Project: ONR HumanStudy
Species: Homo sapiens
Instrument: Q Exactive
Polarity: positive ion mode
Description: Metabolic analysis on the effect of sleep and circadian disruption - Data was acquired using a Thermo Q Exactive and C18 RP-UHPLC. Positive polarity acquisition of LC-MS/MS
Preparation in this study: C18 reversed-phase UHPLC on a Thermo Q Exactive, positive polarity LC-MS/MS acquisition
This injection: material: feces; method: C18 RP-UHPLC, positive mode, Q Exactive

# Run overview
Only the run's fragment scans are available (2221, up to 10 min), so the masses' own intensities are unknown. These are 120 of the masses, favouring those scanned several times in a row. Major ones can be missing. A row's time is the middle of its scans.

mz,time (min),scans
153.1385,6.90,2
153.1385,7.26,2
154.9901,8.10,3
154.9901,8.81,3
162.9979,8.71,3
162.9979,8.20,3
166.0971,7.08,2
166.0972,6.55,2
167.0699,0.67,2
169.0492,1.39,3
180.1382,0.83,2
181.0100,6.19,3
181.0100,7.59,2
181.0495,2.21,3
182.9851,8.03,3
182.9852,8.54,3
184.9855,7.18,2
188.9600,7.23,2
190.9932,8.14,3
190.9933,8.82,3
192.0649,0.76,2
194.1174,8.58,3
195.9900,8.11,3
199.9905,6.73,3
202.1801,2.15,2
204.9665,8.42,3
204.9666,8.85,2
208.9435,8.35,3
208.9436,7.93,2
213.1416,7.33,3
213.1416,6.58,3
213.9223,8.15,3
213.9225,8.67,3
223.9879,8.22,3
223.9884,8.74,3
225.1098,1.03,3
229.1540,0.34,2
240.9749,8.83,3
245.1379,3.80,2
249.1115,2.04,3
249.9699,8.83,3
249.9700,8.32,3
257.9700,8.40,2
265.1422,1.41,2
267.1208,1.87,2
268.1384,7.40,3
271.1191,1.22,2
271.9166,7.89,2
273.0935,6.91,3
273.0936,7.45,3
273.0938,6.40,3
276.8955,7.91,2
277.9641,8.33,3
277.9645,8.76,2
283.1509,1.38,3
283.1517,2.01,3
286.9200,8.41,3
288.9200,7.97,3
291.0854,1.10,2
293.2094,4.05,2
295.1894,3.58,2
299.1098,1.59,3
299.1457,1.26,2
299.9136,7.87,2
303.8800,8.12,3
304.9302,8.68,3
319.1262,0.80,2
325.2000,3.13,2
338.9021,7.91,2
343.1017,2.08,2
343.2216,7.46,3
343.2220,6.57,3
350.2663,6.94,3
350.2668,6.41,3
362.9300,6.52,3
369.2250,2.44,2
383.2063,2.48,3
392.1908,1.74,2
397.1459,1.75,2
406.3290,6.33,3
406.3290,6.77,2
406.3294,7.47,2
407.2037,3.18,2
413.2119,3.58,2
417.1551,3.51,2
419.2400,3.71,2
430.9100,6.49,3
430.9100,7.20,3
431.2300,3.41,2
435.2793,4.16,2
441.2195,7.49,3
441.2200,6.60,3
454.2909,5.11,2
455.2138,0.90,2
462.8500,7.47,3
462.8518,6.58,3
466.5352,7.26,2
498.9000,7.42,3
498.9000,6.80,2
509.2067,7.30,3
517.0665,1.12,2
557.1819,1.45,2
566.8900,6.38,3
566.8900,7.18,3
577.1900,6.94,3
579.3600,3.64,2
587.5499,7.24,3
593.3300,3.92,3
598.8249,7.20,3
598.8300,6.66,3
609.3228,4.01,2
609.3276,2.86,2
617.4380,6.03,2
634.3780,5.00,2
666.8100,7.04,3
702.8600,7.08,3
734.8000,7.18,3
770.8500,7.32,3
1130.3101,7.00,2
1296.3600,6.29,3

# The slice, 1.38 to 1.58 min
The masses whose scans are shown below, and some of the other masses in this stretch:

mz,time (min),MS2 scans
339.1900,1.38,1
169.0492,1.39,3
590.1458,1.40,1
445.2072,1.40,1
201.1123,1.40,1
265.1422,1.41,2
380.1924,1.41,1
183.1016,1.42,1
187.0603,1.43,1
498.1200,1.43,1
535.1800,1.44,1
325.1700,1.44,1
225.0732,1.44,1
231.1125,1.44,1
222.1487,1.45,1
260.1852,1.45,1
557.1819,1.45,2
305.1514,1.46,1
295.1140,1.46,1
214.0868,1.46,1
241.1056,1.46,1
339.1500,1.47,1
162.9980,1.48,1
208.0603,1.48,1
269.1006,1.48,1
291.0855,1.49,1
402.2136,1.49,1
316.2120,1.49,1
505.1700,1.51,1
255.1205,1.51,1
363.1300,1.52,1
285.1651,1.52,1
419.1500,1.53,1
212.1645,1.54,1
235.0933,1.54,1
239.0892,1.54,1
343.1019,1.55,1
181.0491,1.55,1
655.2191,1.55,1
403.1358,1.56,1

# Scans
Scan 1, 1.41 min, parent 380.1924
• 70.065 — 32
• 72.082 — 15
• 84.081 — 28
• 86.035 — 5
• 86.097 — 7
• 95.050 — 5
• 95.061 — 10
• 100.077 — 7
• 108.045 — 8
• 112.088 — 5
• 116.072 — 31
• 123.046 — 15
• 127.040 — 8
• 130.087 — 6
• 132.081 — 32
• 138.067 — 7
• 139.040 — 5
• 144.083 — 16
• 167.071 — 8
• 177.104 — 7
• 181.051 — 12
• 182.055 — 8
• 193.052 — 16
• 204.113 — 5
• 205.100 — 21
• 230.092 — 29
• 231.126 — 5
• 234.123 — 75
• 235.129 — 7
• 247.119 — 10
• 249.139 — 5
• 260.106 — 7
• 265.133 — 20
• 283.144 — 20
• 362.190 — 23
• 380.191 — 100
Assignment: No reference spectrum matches. No formula scored well. By mass alone: 132.081 C9H10N+, 130.087 C6H12NO2+, 108.045 C6H6NO+, 100.077 C5H10NO+, 95.061 C5H7N2+, 86.097 C5H12N+, 84.081 C5H10N+, 72.082 C4H10N+, 70.065 C4H8N+. Often a marker: 84.081 (lysine or pipecolate immonium), 70.065 (proline immonium); isomers are possible.

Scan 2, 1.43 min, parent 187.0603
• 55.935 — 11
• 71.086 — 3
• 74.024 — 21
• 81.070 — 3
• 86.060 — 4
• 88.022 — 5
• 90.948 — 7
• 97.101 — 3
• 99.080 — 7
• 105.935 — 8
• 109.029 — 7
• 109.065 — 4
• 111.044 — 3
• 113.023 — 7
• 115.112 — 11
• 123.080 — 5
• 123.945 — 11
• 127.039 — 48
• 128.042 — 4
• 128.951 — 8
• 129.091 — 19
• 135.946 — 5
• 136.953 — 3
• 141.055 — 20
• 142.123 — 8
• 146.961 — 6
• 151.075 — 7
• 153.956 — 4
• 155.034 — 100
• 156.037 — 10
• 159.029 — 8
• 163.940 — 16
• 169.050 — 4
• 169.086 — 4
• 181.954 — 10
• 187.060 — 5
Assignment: Ion C8H11O5+, likely [M+H]+ of C8H10O5; structure open.
Annotated peaks: 187.060 precursor | 159.029 C6H7O5+ (loss of C2H4) | 155.034 C7H7O4+ (loss of CH4O) | 141.055 C7H9O3+ (loss of CH2O2) | 127.039 C6H7O3+ (loss of C2H4O2) | 113.023 C5H5O3+ (loss of C3H6O2) | 109.029 C6H5O2+ (loss of C2H6O3) | 99.080 C6H11O+ (loss of C2O4)

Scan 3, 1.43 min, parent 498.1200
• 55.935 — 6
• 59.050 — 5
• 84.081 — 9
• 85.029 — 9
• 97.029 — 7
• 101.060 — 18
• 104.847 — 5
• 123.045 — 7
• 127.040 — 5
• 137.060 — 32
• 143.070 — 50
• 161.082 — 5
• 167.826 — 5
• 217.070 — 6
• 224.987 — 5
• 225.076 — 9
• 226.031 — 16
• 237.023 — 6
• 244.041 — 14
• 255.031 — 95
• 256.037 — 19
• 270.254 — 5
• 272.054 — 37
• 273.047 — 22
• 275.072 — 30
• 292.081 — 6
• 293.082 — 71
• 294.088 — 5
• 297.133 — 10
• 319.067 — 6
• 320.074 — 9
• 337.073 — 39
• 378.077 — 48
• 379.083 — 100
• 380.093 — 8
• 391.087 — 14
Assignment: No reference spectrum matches. No formula scored well. By mass alone: 123.045 C7H7O2+, 101.060 C5H9O2+, 97.029 C5H5O2+, 85.029 C4H5O2+, 84.081 C5H10N+.

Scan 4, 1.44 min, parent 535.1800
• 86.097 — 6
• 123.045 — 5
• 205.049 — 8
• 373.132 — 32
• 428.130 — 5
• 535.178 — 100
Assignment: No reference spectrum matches. No formula scored well. By mass alone: 123.045 C7H7O2+, 86.097 C5H12N+. Often a marker: 86.097 (leucine or isoleucine immonium); isomers are possible.

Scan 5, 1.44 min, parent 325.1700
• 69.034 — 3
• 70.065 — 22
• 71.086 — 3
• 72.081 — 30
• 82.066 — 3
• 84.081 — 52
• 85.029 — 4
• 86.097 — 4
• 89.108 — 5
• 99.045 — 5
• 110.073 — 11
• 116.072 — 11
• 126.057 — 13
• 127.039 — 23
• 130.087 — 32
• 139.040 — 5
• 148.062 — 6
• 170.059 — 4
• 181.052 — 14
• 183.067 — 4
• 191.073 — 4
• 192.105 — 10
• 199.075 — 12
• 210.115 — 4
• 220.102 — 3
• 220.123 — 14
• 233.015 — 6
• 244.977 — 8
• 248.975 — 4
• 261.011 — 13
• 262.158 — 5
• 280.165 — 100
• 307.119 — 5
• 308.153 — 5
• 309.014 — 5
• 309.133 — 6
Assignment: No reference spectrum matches. No formula scored well. By mass alone: 84.081 C5H10N+, 72.081 C4H10N+, 70.065 C4H8N+. Often a marker: 84.081 (lysine or pipecolate immonium), 70.065 (proline immonium); isomers are possible.

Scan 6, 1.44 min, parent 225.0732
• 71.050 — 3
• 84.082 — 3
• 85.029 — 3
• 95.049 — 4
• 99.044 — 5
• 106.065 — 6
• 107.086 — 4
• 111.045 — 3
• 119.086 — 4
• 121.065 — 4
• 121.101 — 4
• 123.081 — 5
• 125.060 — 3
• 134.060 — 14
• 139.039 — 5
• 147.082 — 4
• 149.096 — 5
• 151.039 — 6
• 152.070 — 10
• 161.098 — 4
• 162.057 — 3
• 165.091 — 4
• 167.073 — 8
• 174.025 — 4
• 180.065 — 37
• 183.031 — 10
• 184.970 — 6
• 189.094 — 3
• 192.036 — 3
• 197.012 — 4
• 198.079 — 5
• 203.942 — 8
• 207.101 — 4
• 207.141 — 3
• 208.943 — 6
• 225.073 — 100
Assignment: Tentative composition C9H14NaO5+.

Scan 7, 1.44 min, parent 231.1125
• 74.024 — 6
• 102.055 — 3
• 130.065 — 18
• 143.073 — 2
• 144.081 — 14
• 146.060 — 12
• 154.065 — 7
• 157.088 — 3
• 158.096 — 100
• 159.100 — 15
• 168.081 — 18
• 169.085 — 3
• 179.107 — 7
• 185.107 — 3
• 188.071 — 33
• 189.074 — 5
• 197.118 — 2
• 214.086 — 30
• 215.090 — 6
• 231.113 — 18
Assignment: [M+H]+, C13H14N2O2, CC1NC(C(=O)O)Cc2c1[nH]c1ccccc21, Tetrahydroharman-3-carboxylic acid [level 2] Stereochemistry is not determined.
Annotated peaks: 231.113 precursor | 214.086 C13H12NO2+ (loss of NH3) | 188.071 C11H10NO2+ (loss of C2H5N) | 185.107 C12H13N2+ (loss of CH2O2) | 168.081 C12H10N+ (loss of CH5NO2) | 158.096 C11H12N+ (loss of C2H3NO2) | 154.065 C11H8N+ (loss of C2H7NO2) | 146.060 C9H8NO+ (loss of C4H7NO) | 144.081 C10H10N+ (loss of C3H5NO2) | 130.065 C9H8N+ indolylmethyl (quinolinium) | 102.055 C4H8NO2+ | 74.024 C2H4NO2+

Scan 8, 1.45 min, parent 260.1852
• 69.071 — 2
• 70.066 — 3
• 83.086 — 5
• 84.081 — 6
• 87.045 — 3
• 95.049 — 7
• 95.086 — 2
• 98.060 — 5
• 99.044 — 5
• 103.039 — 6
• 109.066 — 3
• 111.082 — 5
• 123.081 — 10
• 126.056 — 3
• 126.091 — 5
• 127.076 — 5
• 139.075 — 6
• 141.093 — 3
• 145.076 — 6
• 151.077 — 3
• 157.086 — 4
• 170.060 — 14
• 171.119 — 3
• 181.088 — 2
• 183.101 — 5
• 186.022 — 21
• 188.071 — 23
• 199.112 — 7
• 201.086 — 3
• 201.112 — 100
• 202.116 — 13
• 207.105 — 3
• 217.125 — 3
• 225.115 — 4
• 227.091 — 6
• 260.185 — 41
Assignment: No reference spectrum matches. Tentative formulas, best first: C13H26NO4+, score 0.10. Mass differences fit C3H9N to 201.112. By mass alone: 145.076 C9H9N2+, 127.076 C7H11O2+, 103.039 C4H7O3+, 84.081 C5H10N+, 83.086 C6H11+.

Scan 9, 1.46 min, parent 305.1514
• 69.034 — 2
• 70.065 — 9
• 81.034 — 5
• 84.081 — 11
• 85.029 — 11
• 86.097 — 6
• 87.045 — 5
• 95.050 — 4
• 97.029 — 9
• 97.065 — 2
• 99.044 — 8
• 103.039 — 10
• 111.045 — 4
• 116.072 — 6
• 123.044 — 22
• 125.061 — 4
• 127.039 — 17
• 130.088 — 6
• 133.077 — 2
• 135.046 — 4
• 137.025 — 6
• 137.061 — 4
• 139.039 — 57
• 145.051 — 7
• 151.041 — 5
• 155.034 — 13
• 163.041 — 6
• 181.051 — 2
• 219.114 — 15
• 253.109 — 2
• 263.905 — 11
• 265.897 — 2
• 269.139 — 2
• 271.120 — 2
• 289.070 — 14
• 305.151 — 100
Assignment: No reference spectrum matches. No formula scored well. By mass alone: 116.072 C5H10NO2+, 103.039 C4H7O3+, 95.050 C6H7O+, 87.045 C4H7O2+, 86.097 C5H12N+, 85.029 C4H5O2+, 84.081 C5H10N+, 81.034 C5H5O+, 70.065 C4H8N+. Often a marker: 84.081 (lysine or pipecolate immonium), 70.065 (proline immonium); isomers are possible.

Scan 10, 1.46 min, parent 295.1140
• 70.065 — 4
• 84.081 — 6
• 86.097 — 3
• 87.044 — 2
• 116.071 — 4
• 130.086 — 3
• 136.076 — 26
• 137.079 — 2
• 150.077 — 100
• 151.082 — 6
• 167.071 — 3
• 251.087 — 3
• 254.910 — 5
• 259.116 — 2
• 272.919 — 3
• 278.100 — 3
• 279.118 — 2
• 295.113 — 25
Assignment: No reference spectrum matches. No formula scored well. By mass alone: 84.081 C5H10N+.

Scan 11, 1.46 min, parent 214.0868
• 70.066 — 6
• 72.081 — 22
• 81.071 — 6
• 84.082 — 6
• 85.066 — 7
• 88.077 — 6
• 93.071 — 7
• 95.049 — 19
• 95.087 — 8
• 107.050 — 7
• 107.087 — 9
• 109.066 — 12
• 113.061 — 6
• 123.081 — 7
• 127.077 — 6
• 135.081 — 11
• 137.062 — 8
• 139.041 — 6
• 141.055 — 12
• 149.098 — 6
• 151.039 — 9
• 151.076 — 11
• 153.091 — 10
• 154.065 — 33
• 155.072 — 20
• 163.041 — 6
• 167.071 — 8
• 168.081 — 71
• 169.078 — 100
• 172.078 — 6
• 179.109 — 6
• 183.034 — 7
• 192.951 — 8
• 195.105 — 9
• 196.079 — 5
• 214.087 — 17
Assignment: Elutes with scan 7, and together they fit one molecule, C13H14N2O2, as [M+H]+ there and [M+H-NH3]+ here. That would make the ion C13H12NO2+.

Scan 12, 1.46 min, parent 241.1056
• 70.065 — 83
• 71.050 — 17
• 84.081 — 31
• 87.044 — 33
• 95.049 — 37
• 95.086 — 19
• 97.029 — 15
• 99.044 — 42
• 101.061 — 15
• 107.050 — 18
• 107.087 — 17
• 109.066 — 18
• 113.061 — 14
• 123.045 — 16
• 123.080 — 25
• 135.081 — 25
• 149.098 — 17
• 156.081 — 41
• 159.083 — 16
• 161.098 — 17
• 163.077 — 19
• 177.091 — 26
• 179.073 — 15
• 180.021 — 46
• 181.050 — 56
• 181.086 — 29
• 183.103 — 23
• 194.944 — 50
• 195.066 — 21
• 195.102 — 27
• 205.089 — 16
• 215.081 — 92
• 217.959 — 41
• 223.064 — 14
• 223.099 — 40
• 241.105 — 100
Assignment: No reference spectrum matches. No formula scored well. Mass differences fit C2H4O2 to 181.086, CH2O2 + H2O to 177.091, C6H10O4 to 95.049. By mass alone: 113.061 C6H9O2+, 101.061 C5H9O2+, 95.086 C7H11+, 87.044 C4H7O2+, 84.081 C5H10N+, 71.050 C4H7O+, 70.065 C4H8N+. Often a marker: 84.081 (lysine or pipecolate immonium), 70.065 (proline immonium); isomers are possible.

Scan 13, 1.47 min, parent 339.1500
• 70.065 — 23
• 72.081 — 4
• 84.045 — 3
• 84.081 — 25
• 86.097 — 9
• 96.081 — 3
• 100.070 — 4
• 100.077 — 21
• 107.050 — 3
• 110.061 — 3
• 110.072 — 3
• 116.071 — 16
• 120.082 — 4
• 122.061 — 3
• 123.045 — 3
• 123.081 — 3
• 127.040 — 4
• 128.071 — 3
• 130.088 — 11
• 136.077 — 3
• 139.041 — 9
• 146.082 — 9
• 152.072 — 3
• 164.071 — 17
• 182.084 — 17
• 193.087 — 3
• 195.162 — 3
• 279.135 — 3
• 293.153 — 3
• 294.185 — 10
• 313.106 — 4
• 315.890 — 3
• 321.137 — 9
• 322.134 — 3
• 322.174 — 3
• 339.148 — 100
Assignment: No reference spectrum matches. No formula scored well. By mass alone: 152.072 C8H10NO2+, 128.071 C6H10NO2+, 123.045 C7H7O2+, 120.082 C8H10N+, 116.071 C5H10NO2+, 110.061 C6H8NO+, 107.050 C7H7O+, 100.077 C5H10NO+, 96.081 C6H10N+, 86.097 C5H12N+, 84.081 C5H10N+, 84.045 C4H6NO+, 72.081 C4H10N+, 70.065 C4H8N+. Often a marker: 120.082 (phenylalanine immonium), 86.097 (leucine or isoleucine immonium), 84.081 (lysine or pipecolate immonium); isomers are possible.

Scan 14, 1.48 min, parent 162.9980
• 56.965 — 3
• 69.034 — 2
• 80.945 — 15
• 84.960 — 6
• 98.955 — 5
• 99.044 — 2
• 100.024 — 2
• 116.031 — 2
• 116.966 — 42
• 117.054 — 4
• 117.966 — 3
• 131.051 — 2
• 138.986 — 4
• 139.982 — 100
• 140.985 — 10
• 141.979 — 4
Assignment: Reads as inorganic or metal-containing ion.

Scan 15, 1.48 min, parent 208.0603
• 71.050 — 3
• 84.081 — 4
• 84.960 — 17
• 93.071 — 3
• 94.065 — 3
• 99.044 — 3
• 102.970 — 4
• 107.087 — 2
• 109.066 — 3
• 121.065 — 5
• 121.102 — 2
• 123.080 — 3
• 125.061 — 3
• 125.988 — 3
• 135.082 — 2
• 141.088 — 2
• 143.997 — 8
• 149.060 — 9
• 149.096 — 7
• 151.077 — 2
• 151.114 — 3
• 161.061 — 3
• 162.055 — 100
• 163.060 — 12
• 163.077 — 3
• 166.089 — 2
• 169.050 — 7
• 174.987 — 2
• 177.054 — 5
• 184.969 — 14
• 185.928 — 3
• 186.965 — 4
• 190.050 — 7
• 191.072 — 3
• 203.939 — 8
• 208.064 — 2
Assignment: Ion C10H10NO4+, likely [M+H]+ of C10H9NO4; structure open.
Annotated peaks: 190.050 C10H8NO3+ (loss of H2O) | 169.050 C8H9O4+ (loss of C2HN) | 162.055 C9H8NO2+ (loss of CH2O2) | 149.060 C9H9O2+ (loss of CHNO2) | 121.065 C8H9O+ (loss of C2HNO3)

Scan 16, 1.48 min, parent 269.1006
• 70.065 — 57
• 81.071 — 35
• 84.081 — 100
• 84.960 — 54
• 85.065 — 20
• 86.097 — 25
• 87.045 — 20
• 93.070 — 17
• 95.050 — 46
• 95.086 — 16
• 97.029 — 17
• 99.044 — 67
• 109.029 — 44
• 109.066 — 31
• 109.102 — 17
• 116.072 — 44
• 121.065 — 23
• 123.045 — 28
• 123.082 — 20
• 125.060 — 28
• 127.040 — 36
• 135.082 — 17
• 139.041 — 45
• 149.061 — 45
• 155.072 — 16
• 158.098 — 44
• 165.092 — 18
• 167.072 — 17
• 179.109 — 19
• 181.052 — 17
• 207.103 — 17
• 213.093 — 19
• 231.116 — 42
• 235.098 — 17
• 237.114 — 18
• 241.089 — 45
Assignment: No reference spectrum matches. No formula scored well. By mass alone: 125.060 C7H9O2+, 123.045 C7H7O2+, 116.072 C5H10NO2+, 109.102 C8H13+, 109.066 C7H9O+, 97.029 C5H5O2+, 95.086 C7H11+, 95.050 C6H7O+, 93.070 C7H9+, 87.045 C4H7O2+, 86.097 C5H12N+, 85.065 C5H9O+, 84.081 C5H10N+, 81.071 C6H9+, 70.065 C4H8N+. Often a marker: 86.097 (leucine or isoleucine immonium), 84.081 (lysine or pipecolate immonium), 70.065 (proline immonium); isomers are possible.

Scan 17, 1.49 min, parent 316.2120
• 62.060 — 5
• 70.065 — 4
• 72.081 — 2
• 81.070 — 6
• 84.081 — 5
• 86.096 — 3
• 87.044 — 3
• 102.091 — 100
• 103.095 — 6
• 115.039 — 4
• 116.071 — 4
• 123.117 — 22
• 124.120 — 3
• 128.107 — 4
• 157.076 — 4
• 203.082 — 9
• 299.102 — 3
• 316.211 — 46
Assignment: Ion C16H30NO5+, likely [M+H]+ of C16H29NO5; structure open.
Annotated peaks: 316.211 precursor | 123.117 C9H15+ | 116.071 C5H10NO2+ | 102.091 C5H12NO+ | 84.081 C5H10N+ | 81.070 C6H9+ | 62.060 C2H8NO+
Possible structures for C16H29NO5 [M+H]+ (probability): COC(=O)CCC(=O)OCCN1C(C)(C)CC(O)CC1(C)C 0.11 | CC1(C)CC(OC(=O)CCCC(=O)O)CC(C)(C)N1CCO (in silico) 0.03 | COC(=O)CCC(=O)OC1CC(C)(C)N(CCO)C(C)(C)C1 (in silico) 0.03 | other 0.83

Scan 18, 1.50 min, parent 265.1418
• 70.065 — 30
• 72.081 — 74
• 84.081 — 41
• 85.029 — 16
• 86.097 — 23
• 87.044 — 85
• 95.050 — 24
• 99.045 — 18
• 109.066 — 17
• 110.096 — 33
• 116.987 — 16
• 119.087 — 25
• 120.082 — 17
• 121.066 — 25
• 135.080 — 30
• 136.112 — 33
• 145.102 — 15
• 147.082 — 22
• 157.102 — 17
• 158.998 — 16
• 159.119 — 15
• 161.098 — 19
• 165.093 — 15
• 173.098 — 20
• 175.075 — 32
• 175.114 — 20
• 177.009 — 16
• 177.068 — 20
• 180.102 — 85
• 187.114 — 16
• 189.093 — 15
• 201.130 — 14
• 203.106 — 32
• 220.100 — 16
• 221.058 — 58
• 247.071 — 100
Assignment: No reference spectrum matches. No formula scored well. By mass alone: 136.112 C9H14N+, 110.096 C7H12N+, 109.066 C7H9O+, 99.045 C5H7O2+, 95.050 C6H7O+, 87.044 C4H7O2+, 86.097 C5H12N+, 85.029 C4H5O2+, 84.081 C5H10N+, 72.081 C4H10N+, 70.065 C4H8N+. Often a marker: 86.097 (leucine or isoleucine immonium), 84.081 (lysine or pipecolate immonium), 70.065 (proline immonium); isomers are possible.

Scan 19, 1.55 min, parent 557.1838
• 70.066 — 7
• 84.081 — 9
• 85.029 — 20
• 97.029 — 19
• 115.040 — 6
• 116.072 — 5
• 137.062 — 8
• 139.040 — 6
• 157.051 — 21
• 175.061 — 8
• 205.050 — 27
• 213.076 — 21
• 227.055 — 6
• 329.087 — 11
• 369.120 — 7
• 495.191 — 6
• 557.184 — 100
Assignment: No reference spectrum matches. No formula scored well. By mass alone: 116.072 C5H10NO2+, 115.040 C5H7O3+, 97.029 C5H5O2+, 85.029 C4H5O2+, 84.081 C5H10N+, 70.066 C4H8N+. Often a marker: 84.081 (lysine or pipecolate immonium), 70.066 (proline immonium); isomers are possible.

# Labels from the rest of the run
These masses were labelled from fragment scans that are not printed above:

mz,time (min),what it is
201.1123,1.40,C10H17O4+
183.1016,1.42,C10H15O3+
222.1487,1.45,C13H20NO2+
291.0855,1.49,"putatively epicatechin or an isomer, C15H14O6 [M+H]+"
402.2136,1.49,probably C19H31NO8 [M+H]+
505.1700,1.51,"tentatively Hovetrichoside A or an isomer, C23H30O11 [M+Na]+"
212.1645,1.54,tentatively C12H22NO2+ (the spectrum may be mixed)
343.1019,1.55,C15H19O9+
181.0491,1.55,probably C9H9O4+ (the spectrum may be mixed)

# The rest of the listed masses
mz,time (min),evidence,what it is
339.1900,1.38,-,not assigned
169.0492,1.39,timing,probably [M+H-H2O]+ of the molecule that gives 187.0603 (C8H10O5)
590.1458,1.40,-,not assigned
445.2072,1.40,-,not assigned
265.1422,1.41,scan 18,not assigned
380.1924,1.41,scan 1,not assigned
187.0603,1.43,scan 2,probably C8H10O5 [M+H]+
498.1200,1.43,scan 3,not assigned
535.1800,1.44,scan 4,not assigned
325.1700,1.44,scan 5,not assigned
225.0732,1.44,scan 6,tentatively C9H14NaO5+
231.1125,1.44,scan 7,"putatively Tetrahydroharman-3-carboxylic acid, C13H14N2O2 [M+H]+"
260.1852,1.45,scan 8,not assigned
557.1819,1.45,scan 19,not assigned
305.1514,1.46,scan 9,not assigned
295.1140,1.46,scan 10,not assigned
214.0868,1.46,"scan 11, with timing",probably [M+H-NH3]+ of the molecule that gives 231.1125 (putatively Tetrahydroharman-3-carboxylic acid)
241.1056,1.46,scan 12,not assigned
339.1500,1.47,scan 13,not assigned
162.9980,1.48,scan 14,probably an inorganic or metal-containing ion
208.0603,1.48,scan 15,probably C10H9NO4 [M+H]+
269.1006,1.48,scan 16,not assigned
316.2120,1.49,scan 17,probably C16H29NO5 [M+H]+
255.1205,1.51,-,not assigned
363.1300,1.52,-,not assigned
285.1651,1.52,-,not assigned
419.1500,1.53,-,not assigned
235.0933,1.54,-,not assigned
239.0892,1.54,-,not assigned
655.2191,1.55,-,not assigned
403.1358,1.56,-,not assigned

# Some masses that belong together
- At 1.43 min, 2 masses probably come from one molecule, C8H10O5: 187.0603 [M+H]+ and 169.0492 [M+H-H2O]+.
- At 1.44 min, 2 masses probably come from one molecule, putatively Tetrahydroharman-3-carboxylic acid (C13H14N2O2): 231.1125 [M+H]+ and 214.0868 [M+H-NH3]+.